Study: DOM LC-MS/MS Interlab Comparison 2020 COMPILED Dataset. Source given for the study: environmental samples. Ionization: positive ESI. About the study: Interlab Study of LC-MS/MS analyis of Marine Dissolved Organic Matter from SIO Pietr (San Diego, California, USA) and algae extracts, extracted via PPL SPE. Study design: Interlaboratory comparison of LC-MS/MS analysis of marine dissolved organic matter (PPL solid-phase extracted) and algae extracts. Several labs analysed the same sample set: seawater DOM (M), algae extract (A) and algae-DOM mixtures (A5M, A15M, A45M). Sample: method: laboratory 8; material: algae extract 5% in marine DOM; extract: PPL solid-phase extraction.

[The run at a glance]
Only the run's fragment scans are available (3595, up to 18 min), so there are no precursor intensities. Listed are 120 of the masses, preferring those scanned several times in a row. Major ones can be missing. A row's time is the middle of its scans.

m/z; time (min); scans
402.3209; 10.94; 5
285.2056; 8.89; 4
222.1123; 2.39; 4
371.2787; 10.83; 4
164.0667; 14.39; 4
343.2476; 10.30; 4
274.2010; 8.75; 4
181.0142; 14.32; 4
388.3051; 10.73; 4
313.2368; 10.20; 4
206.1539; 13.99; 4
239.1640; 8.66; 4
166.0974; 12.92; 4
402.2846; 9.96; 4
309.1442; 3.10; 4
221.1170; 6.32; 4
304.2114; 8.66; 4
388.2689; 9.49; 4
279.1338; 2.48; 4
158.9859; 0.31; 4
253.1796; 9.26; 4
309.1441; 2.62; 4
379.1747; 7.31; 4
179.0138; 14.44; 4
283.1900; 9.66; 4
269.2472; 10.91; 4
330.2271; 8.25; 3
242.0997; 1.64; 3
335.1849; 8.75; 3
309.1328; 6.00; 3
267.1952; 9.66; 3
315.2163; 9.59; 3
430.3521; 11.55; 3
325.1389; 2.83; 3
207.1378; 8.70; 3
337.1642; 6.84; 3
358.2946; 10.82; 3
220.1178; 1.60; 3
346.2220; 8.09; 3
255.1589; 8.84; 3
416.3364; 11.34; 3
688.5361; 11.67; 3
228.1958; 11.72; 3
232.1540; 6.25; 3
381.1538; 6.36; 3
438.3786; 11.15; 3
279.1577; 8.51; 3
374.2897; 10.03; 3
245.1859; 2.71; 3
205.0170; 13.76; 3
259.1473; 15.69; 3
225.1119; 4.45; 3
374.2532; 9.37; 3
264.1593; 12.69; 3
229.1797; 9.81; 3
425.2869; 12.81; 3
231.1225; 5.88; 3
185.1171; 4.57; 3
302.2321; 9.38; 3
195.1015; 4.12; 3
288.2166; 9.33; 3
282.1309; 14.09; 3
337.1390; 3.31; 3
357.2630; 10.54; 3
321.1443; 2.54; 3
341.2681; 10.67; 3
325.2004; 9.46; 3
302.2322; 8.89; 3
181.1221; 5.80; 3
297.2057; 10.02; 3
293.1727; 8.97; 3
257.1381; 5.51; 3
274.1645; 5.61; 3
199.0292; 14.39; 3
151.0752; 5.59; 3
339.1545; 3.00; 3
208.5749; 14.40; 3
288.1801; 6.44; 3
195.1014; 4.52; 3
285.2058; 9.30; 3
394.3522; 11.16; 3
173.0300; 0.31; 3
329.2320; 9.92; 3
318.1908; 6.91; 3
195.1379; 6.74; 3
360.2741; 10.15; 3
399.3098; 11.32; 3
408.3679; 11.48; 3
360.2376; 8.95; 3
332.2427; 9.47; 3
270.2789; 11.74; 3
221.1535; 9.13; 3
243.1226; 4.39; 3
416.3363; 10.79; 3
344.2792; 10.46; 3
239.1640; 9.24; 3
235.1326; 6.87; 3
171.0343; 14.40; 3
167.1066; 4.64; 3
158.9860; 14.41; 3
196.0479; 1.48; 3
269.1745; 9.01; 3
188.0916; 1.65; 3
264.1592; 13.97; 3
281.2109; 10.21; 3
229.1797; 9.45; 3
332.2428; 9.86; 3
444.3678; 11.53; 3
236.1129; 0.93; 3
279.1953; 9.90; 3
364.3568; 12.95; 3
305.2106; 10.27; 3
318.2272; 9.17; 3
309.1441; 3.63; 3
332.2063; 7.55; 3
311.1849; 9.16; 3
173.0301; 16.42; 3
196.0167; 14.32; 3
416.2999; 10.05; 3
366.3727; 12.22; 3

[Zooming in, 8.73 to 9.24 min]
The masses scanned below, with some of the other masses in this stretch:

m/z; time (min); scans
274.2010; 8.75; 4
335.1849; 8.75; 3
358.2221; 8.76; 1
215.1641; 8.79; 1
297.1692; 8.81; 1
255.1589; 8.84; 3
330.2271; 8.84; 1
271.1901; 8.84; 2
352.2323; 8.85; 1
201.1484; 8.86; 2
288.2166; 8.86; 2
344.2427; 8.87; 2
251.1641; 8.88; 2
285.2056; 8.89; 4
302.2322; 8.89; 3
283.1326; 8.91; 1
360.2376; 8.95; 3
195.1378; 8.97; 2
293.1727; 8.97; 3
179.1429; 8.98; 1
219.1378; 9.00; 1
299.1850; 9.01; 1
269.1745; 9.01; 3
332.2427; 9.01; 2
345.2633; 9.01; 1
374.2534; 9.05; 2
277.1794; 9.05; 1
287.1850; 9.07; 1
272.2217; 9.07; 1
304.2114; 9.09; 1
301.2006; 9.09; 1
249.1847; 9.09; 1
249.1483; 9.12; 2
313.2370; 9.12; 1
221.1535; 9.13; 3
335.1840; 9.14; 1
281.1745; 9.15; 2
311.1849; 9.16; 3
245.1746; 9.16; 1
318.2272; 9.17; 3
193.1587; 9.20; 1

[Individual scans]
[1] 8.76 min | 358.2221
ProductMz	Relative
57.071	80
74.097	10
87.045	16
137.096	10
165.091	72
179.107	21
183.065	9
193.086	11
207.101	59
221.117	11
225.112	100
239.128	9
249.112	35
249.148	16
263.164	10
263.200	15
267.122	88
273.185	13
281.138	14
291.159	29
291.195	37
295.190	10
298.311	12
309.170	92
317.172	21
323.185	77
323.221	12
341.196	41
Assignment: Likely formula C18H28O6 ([M+NH4]+, ion C18H32NO6+).
Peak assignments: 341.196: C18H29O6+ (NH3 lost) | 323.185: C18H27O5+ (H2O + NH3 lost) | 309.170: C17H25O5+ | 295.190: C17H27O4+ (CH5NO2 lost) | 291.159: C17H23O4+ | 281.138: C15H21O5+ | 263.164: C16H23O3+ | 249.148: C15H21O3+ | 239.128: C13H19O4+ | 225.112: C12H17O4+ | 193.086: C11H13O3+ | 183.065: C9H11O4+ | 179.107: C11H15O2+ | 165.091: C10H13O2+ | 137.096: C9H13O+ | 87.045: C4H7O2+ | 57.071: C4H9+

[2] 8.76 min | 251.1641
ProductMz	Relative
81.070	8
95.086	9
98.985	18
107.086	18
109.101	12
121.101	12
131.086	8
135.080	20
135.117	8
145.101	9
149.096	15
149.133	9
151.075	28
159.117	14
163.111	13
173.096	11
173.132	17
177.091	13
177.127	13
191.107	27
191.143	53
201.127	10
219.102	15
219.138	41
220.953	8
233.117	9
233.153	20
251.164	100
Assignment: Likely formula C15H22O3 ([M+H]+, ion C15H23O3+).
Peak assignments: 251.164: C15H23O3+ precursor | 233.153: C15H21O2+ (H2O lost) | 219.138: C14H19O2+ (CH4O lost) | 201.127: C14H17O+ | 191.143: C13H19O+ (C2H4O2 lost) | 191.107: C12H15O2+ (C3H8O lost) | 177.127: C12H17O+ (C3H6O2 lost) | 177.091: C11H13O2+ (C4H10O lost) | 173.132: C13H17+ (C2H6O3 lost) | 173.096: C12H13O+ | 163.111: C11H15O+ (C4H8O2 lost) | 159.117: C12H15+ (C3H8O3 lost) | 151.075: C9H11O2+ | 149.133: C11H17+ | 149.096: C10H13O+ | 145.101: C11H13+ | 135.117: C10H15+ | 135.080: C9H11O+ | 131.086: C10H11+ | 121.101: C9H13+ | 109.101: C8H13+ | 107.086: C8H11+ | 95.086: C7H11+ | 81.070: C6H9+

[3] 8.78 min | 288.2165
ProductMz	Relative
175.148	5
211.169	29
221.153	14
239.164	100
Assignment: The ion is C15H30NO4+.
Peak assignments: 239.164: C14H23O3+ | 221.153: C14H21O2+ | 211.169: C13H23O2+ (C2H7NO2 lost) | 175.148: C13H19+

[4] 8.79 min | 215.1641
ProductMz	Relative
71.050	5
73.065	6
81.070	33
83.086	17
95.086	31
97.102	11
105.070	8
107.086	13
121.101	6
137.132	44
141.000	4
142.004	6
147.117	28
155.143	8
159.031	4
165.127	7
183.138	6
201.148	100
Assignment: Likely formula C12H22O3 ([M+H]+, ion C12H23O3+).
Peak assignments: 201.148: C11H21O3+ (CH2 lost) | 183.138: C11H19O2+ (CH4O lost) | 165.127: C11H17O+ | 155.143: C10H19O+ (C2H4O2 lost) | 147.117: C11H15+ | 137.132: C10H17+ (C2H6O3 lost) | 121.101: C9H13+ | 107.086: C8H11+ | 105.070: C8H9+ | 97.102: C7H13+ | 95.086: C7H11+ | 83.086: C6H11+ | 81.070: C6H9+ | 73.065: C4H9O+ | 71.050: C4H7O+

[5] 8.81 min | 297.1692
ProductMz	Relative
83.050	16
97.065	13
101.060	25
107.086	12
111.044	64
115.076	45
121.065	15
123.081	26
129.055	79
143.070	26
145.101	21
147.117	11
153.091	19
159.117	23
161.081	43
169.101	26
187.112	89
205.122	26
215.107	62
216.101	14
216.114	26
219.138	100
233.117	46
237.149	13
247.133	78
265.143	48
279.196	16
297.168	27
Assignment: Likely formula C16H24O5 ([M+H]+, ion C16H25O5+).
Peak assignments: 297.168: C16H25O5+ precursor | 265.143: C15H21O4+ (CH4O lost) | 247.133: C15H19O3+ | 237.149: C14H21O3+ (C2H4O2 lost) | 233.117: C14H17O3+ | 219.138: C14H19O2+ (C2H6O3 lost) | 216.114: C14H16O2+• | 215.107: C14H15O2+ | 205.122: C13H17O2+ (C3H8O3 lost) | 187.112: C13H15O+ | 169.101: C13H13+ | 161.081: C7H13O4+ | 159.117: C12H15+ | 153.091: C9H13O2+ | 147.117: C11H15+ | 145.101: C11H13+ | 143.070: C7H11O3+ | 129.055: C6H9O3+ | 123.081: C8H11O+ | 121.065: C8H9O+ | 115.076: C6H11O2+ | 111.044: C6H7O2+ | 107.086: C8H11+ | 101.060: C5H9O2+ | 97.065: C6H9O+ | 83.050: C5H7O+

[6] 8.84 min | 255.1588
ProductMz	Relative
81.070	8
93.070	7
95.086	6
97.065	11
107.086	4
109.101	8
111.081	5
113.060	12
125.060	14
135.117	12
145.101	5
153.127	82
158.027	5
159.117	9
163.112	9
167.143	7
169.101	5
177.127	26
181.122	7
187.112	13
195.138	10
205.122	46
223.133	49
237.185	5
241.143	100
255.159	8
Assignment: The ion is C14H23O4+.
Peak assignments: 255.159: C14H23O4+ precursor | 241.143: C13H21O4+ (CH2 lost) | 223.133: C13H19O3+ (CH4O lost) | 205.122: C13H17O2+ | 195.138: C12H19O2+ (C2H4O2 lost) | 187.112: C13H15O+ | 181.122: C11H17O2+ (C3H6O2 lost) | 177.127: C12H17O+ (C2H6O3 lost) | 169.101: C13H13+ | 167.143: C11H19O+ (C3H4O3 lost) | 163.112: C11H15O+ (C3H8O3 lost) | 159.117: C12H15+ | 153.127: C10H17O+ | 145.101: C11H13+ | 135.117: C10H15+ | 125.060: C7H9O2+ | 113.060: C6H9O2+ | 111.081: C7H11O+ | 109.101: C8H13+ | 107.086: C8H11+ | 97.065: C6H9O+ | 95.086: C7H11+ | 93.070: C7H9+ | 81.070: C6H9+

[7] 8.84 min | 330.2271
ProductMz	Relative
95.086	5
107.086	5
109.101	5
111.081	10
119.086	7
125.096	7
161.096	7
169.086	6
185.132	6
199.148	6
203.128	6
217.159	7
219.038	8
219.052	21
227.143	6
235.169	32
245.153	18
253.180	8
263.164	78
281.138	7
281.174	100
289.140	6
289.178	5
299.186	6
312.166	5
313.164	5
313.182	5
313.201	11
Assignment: Likely formula C17H28O5 ([M+NH4]+, ion C17H32NO5+).
Peak assignments: 313.201: C17H29O5+ (NH3 lost) | 299.186: C16H27O5+ (CH5N lost) | 281.174: C16H25O4+ | 263.164: C16H23O3+ | 253.180: C15H25O3+ (C2H7NO2 lost) | 245.153: C16H21O2+ | 235.169: C15H23O2+ | 227.143: C16H19O+ | 217.159: C15H21O+ | 203.128: C10H19O4+ | 199.148: C15H19+ | 185.132: C14H17+ | 169.086: C9H13O3+ | 161.096: C11H13O+ | 125.096: C8H13O+ | 119.086: C9H11+ | 111.081: C7H11O+ | 109.101: C8H13+ | 107.086: C8H11+ | 95.086: C7H11+

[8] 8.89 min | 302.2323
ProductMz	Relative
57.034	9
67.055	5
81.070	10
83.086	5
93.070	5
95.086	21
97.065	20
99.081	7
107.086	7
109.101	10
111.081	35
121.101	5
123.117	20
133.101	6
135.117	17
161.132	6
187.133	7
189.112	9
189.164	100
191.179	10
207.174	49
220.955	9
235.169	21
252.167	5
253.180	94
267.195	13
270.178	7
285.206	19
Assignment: The ion is C16H32NO4+.
Peak assignments: 267.195: C16H27O3+ (H2O + NH3 lost) | 253.180: C15H25O3+ | 235.169: C15H23O2+ | 207.174: C14H23O+ | 191.179: C14H23+ | 189.164: C14H21+ | 189.112: C9H17O4+ | 187.133: C10H19O3+ | 161.132: C12H17+ | 135.117: C10H15+ | 133.101: C10H13+ | 123.117: C9H15+ | 121.101: C9H13+ | 111.081: C7H11O+ | 109.101: C8H13+ | 107.086: C8H11+ | 99.081: C6H11O+ | 97.065: C6H9O+ | 95.086: C7H11+ | 93.070: C7H9+ | 83.086: C6H11+ | 81.070: C6H9+ | 67.055: C5H7+ | 57.034: C3H5O+

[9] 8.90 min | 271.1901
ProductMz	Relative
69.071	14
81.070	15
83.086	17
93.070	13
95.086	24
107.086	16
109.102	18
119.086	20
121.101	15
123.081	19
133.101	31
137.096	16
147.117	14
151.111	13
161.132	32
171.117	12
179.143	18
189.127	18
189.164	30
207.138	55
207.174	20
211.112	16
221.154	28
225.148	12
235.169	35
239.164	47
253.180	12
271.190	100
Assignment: Likely formula C15H26O4 ([M+H]+, ion C15H27O4+).
Peak assignments: 271.190: C15H27O4+ precursor | 253.180: C15H25O3+ (H2O lost) | 239.164: C14H23O3+ (CH4O lost) | 235.169: C15H23O2+ (2 H2O lost) | 225.148: C13H21O3+ (C2H6O lost) | 221.154: C14H21O2+ | 207.174: C14H23O+ (CH2O2 + H2O lost) | 207.138: C13H19O2+ | 189.164: C14H21+ | 189.127: C13H17O+ | 179.143: C12H19O+ (C3H8O3 lost) | 171.117: C13H15+ | 161.132: C12H17+ | 151.111: C10H15O+ | 147.117: C11H15+ | 137.096: C9H13O+ | 133.101: C10H13+ | 123.081: C8H11O+ | 121.101: C9H13+ | 119.086: C9H11+ | 109.102: C8H13+ | 107.086: C8H11+ | 95.086: C7H11+ | 93.070: C7H9+ | 83.086: C6H11+ | 81.070: C6H9+ | 69.071: C5H9+

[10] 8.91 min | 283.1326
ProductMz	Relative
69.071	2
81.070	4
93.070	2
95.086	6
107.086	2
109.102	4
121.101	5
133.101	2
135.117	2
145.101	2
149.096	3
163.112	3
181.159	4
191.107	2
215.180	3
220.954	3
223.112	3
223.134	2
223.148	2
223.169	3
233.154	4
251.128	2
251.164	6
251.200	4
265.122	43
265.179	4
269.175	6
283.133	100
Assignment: The ion is C18H19O3+.
Peak assignments: 283.133: C18H19O3+ precursor | 265.122: C18H17O2+ (H2O lost) | 223.112: C16H15O+ (C2H4O2 lost) | 191.107: C12H15O2+ (C6H4O lost) | 163.112: C11H15O+ | 149.096: C10H13O+ | 145.101: C11H13+ | 135.117: C10H15+ | 133.101: C10H13+ | 121.101: C9H13+ | 109.102: C8H13+ | 107.086: C8H11+ | 95.086: C7H11+ | 93.070: C7H9+ | 81.070: C6H9+ | 69.071: C5H9+

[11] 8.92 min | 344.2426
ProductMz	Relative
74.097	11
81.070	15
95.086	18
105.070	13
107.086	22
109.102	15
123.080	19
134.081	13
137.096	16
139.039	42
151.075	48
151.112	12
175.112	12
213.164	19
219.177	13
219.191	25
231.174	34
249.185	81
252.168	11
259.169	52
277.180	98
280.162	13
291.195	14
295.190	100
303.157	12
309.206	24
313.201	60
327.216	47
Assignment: The ion is C18H34NO5+.
Peak assignments: 327.216: C18H31O5+ (NH3 lost) | 313.201: C17H29O5+ (CH5N lost) | 309.206: C18H29O4+ (H2O + NH3 lost) | 295.190: C17H27O4+ | 291.195: C18H27O3+ (2 H2O + NH3 lost) | 277.180: C17H25O3+ | 259.169: C17H23O2+ | 249.185: C16H25O2+ | 231.174: C16H23O+ | 213.164: C16H21+ | 175.112: C12H15O+ | 151.112: C10H15O+ | 151.075: C9H11O2+ | 139.039: C7H7O3+ | 137.096: C9H13O+ | 123.080: C8H11O+ | 109.102: C8H13+ | 107.086: C8H11+ | 105.070: C8H9+ | 95.086: C7H11+ | 81.070: C6H9+

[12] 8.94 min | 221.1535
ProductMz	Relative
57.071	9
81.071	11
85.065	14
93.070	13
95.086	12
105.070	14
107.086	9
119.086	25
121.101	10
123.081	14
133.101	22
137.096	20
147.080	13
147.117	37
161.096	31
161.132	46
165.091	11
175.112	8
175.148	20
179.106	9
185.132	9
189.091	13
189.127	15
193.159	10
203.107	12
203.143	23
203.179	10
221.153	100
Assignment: The ion is C14H21O2+.
Peak assignments: 221.153: C14H21O2+ precursor | 203.143: C14H19O+ (H2O lost) | 193.159: C13H21O+ (CO lost) | 189.127: C13H17O+ (CH4O lost) | 185.132: C14H17+ (2 H2O lost) | 179.106: C11H15O2+ (C3H6 lost) | 175.148: C13H19+ (CH2O2 lost) | 175.112: C12H15O+ (C2H6O lost) | 165.091: C10H13O2+ (C4H8 lost) | 161.132: C12H17+ (C2H4O2 lost) | 161.096: C11H13O+ (C3H8O lost) | 147.117: C11H15+ (C3H6O2 lost) | 147.080: C10H11O+ (C4H10O lost) | 137.096: C9H13O+ (C5H8O lost) | 133.101: C10H13+ (C4H8O2 lost) | 123.081: C8H11O+ (C6H10O lost) | 121.101: C9H13+ | 119.086: C9H11+ | 107.086: C8H11+ | 105.070: C8H9+ | 95.086: C7H11+ | 93.070: C7H9+ | 85.065: C5H9O+ | 81.071: C6H9+ | 57.071: C4H9+

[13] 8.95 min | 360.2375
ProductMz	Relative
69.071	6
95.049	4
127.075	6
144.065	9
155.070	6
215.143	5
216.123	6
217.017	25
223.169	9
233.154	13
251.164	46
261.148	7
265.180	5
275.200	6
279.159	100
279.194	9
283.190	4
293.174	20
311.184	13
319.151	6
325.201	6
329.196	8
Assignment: Likely formula C18H30O6 ([M+NH4]+, ion C18H34NO6+).
Peak assignments: 329.196: C17H29O6+ (CH5N lost) | 325.201: C18H29O5+ (H2O + NH3 lost) | 283.190: C16H27O4+ (C2H7NO2 lost) | 279.159: C16H23O4+ | 265.180: C16H25O3+ | 251.164: C15H23O3+ | 233.154: C15H21O2+ | 223.169: C14H23O2+ | 216.123: C10H18NO4+ | 215.143: C15H19O+ | 155.070: C8H11O3+ | 127.075: C7H11O2+ | 95.049: C6H7O+ | 69.071: C5H9+

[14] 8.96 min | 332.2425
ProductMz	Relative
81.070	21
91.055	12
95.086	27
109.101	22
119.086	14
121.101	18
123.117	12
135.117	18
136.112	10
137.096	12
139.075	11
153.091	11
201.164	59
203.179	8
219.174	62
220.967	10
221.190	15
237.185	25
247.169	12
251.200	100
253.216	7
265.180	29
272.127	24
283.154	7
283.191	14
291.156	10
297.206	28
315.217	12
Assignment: Likely formula C17H30O5 ([M+NH4]+, ion C17H34NO5+).
Peak assignments: 315.217: C17H31O5+ (NH3 lost) | 297.206: C17H29O4+ (H2O + NH3 lost) | 283.191: C16H27O4+ | 265.180: C16H25O3+ | 253.216: C16H29O2+ (CH5NO3 lost) | 251.200: C16H27O2+ | 247.169: C16H23O2+ | 237.185: C15H25O2+ | 221.190: C15H25O+ | 219.174: C15H23O+ | 203.179: C15H23+ | 201.164: C15H21+ | 153.091: C9H13O2+ | 139.075: C8H11O2+ | 137.096: C9H13O+ | 135.117: C10H15+ | 123.117: C9H15+ | 121.101: C9H13+ | 119.086: C9H11+ | 109.101: C8H13+ | 95.086: C7H11+ | 91.055: C7H7+ | 81.070: C6H9+

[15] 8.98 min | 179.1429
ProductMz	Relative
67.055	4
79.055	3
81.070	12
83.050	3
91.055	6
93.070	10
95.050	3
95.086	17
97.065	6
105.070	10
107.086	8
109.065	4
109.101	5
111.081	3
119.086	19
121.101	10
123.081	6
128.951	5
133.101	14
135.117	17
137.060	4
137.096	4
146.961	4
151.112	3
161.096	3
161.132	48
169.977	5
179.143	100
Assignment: The ion is C12H19O+.
Peak assignments: 179.143: C12H19O+ precursor | 161.132: C12H17+ (H2O lost) | 151.112: C10H15O+ (C2H4 lost) | 137.096: C9H13O+ (C3H6 lost) | 135.117: C10H15+ (C2H4O lost) | 133.101: C10H13+ (C2H6O lost) | 123.081: C8H11O+ (C4H8 lost) | 121.101: C9H13+ (C3H6O lost) | 119.086: C9H11+ (C3H8O lost) | 111.081: C7H11O+ (C5H8 lost) | 109.101: C8H13+ (C4H6O lost) | 109.065: C7H9O+ (C5H10 lost) | 107.086: C8H11+ (C4H8O lost) | 105.070: C8H9+ (C4H10O lost) | 97.065: C6H9O+ (C6H10 lost) | 95.086: C7H11+ (C5H8O lost) | 95.050: C6H7O+ (C6H12 lost) | 93.070: C7H9+ (C5H10O lost) | 91.055: C7H7+ (C5H12O lost) | 83.050: C5H7O+ (C7H12 lost) | 81.070: C6H9+ (C6H10O lost) | 79.055: C6H7+ | 67.055: C5H7+

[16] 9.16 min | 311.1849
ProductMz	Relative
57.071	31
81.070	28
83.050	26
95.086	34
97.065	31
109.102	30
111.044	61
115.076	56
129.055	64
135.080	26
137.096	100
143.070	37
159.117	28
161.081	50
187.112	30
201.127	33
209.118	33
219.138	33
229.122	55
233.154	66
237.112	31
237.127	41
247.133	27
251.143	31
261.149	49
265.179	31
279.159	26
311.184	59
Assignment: The ion is C17H27O5+.
Peak assignments: 311.184: C17H27O5+ precursor | 279.159: C16H23O4+ (CH4O lost) | 265.179: C16H25O3+ (CH2O2 lost) | 261.149: C16H21O3+ | 247.133: C15H19O3+ | 237.112: C13H17O4+ (C4H10O lost) | 233.154: C15H21O2+ (C2H6O3 lost) | 229.122: C15H17O2+ | 219.138: C14H19O2+ (C3H8O3 lost) | 209.118: C12H17O3+ | 201.127: C14H17O+ | 161.081: C7H13O4+ | 159.117: C12H15+ | 143.070: C7H11O3+ | 137.096: C9H13O+ | 135.080: C9H11O+ | 129.055: C6H9O3+ | 115.076: C6H11O2+ | 111.044: C6H7O2+ | 109.102: C8H13+ | 97.065: C6H9O+ | 95.086: C7H11+ | 83.050: C5H7O+ | 81.070: C6H9+ | 57.071: C4H9+

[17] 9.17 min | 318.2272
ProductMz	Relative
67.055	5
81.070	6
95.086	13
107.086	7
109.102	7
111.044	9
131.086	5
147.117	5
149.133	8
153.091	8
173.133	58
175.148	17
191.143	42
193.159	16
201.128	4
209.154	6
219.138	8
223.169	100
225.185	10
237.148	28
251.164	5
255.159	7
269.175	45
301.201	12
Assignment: The ion is C16H32NO5+.
Peak assignments: 301.201: C16H29O5+ (NH3 lost) | 269.175: C15H25O4+ | 255.159: C14H23O4+ | 251.164: C15H23O3+ | 237.148: C14H21O3+ | 225.185: C14H25O2+ (C2H7NO3 lost) | 223.169: C14H23O2+ | 219.138: C14H19O2+ | 209.154: C13H21O2+ | 201.128: C14H17O+ | 193.159: C13H21O+ | 191.143: C13H19O+ | 175.148: C13H19+ | 173.133: C13H17+ | 153.091: C9H13O2+ | 149.133: C11H17+ | 147.117: C11H15+ | 131.086: C10H11+ | 111.044: C6H7O2+ | 109.102: C8H13+ | 107.086: C8H11+ | 95.086: C7H11+ | 81.070: C6H9+ | 67.055: C5H7+

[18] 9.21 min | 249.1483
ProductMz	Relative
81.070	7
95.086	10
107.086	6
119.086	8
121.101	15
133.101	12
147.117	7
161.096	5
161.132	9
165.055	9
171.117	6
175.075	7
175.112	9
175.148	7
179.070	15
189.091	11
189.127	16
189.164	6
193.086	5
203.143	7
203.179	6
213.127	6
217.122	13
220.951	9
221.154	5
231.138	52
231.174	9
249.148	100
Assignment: The ion is C15H21O3+.
Peak assignments: 249.148: C15H21O3+ precursor | 231.138: C15H19O2+ (H2O lost) | 221.154: C14H21O2+ (CO lost) | 217.122: C14H17O2+ (CH4O lost) | 213.127: C15H17O+ (2 H2O lost) | 203.143: C14H19O+ (CH2O2 lost) | 193.086: C11H13O3+ (C4H8 lost) | 189.127: C13H17O+ (C2H4O2 lost) | 189.091: C12H13O2+ (C3H8O lost) | 179.070: C10H11O3+ (C5H10 lost) | 175.148: C13H19+ (C2H2O3 lost) | 175.112: C12H15O+ (C3H6O2 lost) | 175.075: C11H11O2+ (C4H10O lost) | 171.117: C13H15+ (C2H6O3 lost) | 165.055: C9H9O3+ (C6H12 lost) | 161.132: C12H17+ (C3H4O3 lost) | 161.096: C11H13O+ (C4H8O2 lost) | 147.117: C11H15+ | 133.101: C10H13+ | 121.101: C9H13+ | 119.086: C9H11+ | 107.086: C8H11+ | 95.086: C7H11+ | 81.070: C6H9+

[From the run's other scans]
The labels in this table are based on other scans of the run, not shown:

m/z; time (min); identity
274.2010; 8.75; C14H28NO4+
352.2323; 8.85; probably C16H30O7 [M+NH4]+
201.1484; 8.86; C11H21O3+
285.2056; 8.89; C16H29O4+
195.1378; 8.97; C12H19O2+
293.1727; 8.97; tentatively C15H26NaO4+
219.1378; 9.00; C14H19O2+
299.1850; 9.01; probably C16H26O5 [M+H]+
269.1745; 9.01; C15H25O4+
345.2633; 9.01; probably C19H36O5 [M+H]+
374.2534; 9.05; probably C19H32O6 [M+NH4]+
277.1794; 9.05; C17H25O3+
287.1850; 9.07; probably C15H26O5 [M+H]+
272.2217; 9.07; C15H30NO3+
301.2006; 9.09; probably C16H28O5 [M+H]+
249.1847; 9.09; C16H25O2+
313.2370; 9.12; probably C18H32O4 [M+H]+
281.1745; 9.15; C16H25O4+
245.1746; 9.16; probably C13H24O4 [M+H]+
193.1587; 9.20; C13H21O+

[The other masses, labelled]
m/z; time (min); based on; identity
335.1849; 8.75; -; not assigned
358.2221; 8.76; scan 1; probably C18H28O6 [M+NH4]+
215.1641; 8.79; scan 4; probably C12H22O3 [M+H]+
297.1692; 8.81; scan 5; probably C16H24O5 [M+H]+
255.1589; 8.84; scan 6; C14H23O4+
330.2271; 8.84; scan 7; probably C17H28O5 [M+NH4]+
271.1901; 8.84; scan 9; probably C15H26O4 [M+H]+
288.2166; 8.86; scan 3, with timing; probably [M+NH4]+ of the molecule that gives 271.1901 (C15H26O4)
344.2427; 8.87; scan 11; C18H34NO5+
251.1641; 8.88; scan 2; probably C15H22O3 [M+H]+
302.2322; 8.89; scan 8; C16H32NO4+
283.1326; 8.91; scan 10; C18H19O3+
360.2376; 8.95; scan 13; probably C18H30O6 [M+NH4]+
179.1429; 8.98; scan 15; C12H19O+
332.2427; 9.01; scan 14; probably C17H30O5 [M+NH4]+
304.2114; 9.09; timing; probably [M+NH4]+ of the molecule that gives 287.1850 (C15H26O5)
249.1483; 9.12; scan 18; C15H21O3+
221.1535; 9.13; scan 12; C14H21O2+
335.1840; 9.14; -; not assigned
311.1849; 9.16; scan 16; C17H27O5+
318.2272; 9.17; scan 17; C16H32NO5+

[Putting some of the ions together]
- At 8.84 min, 2 masses probably come from one molecule, C15H26O4: 271.1901 [M+H]+ and 288.2166 [M+NH4]+.
- At 9.07 min, 2 masses probably come from one molecule, C15H26O5: 287.1850 [M+H]+ and 304.2114 [M+NH4]+.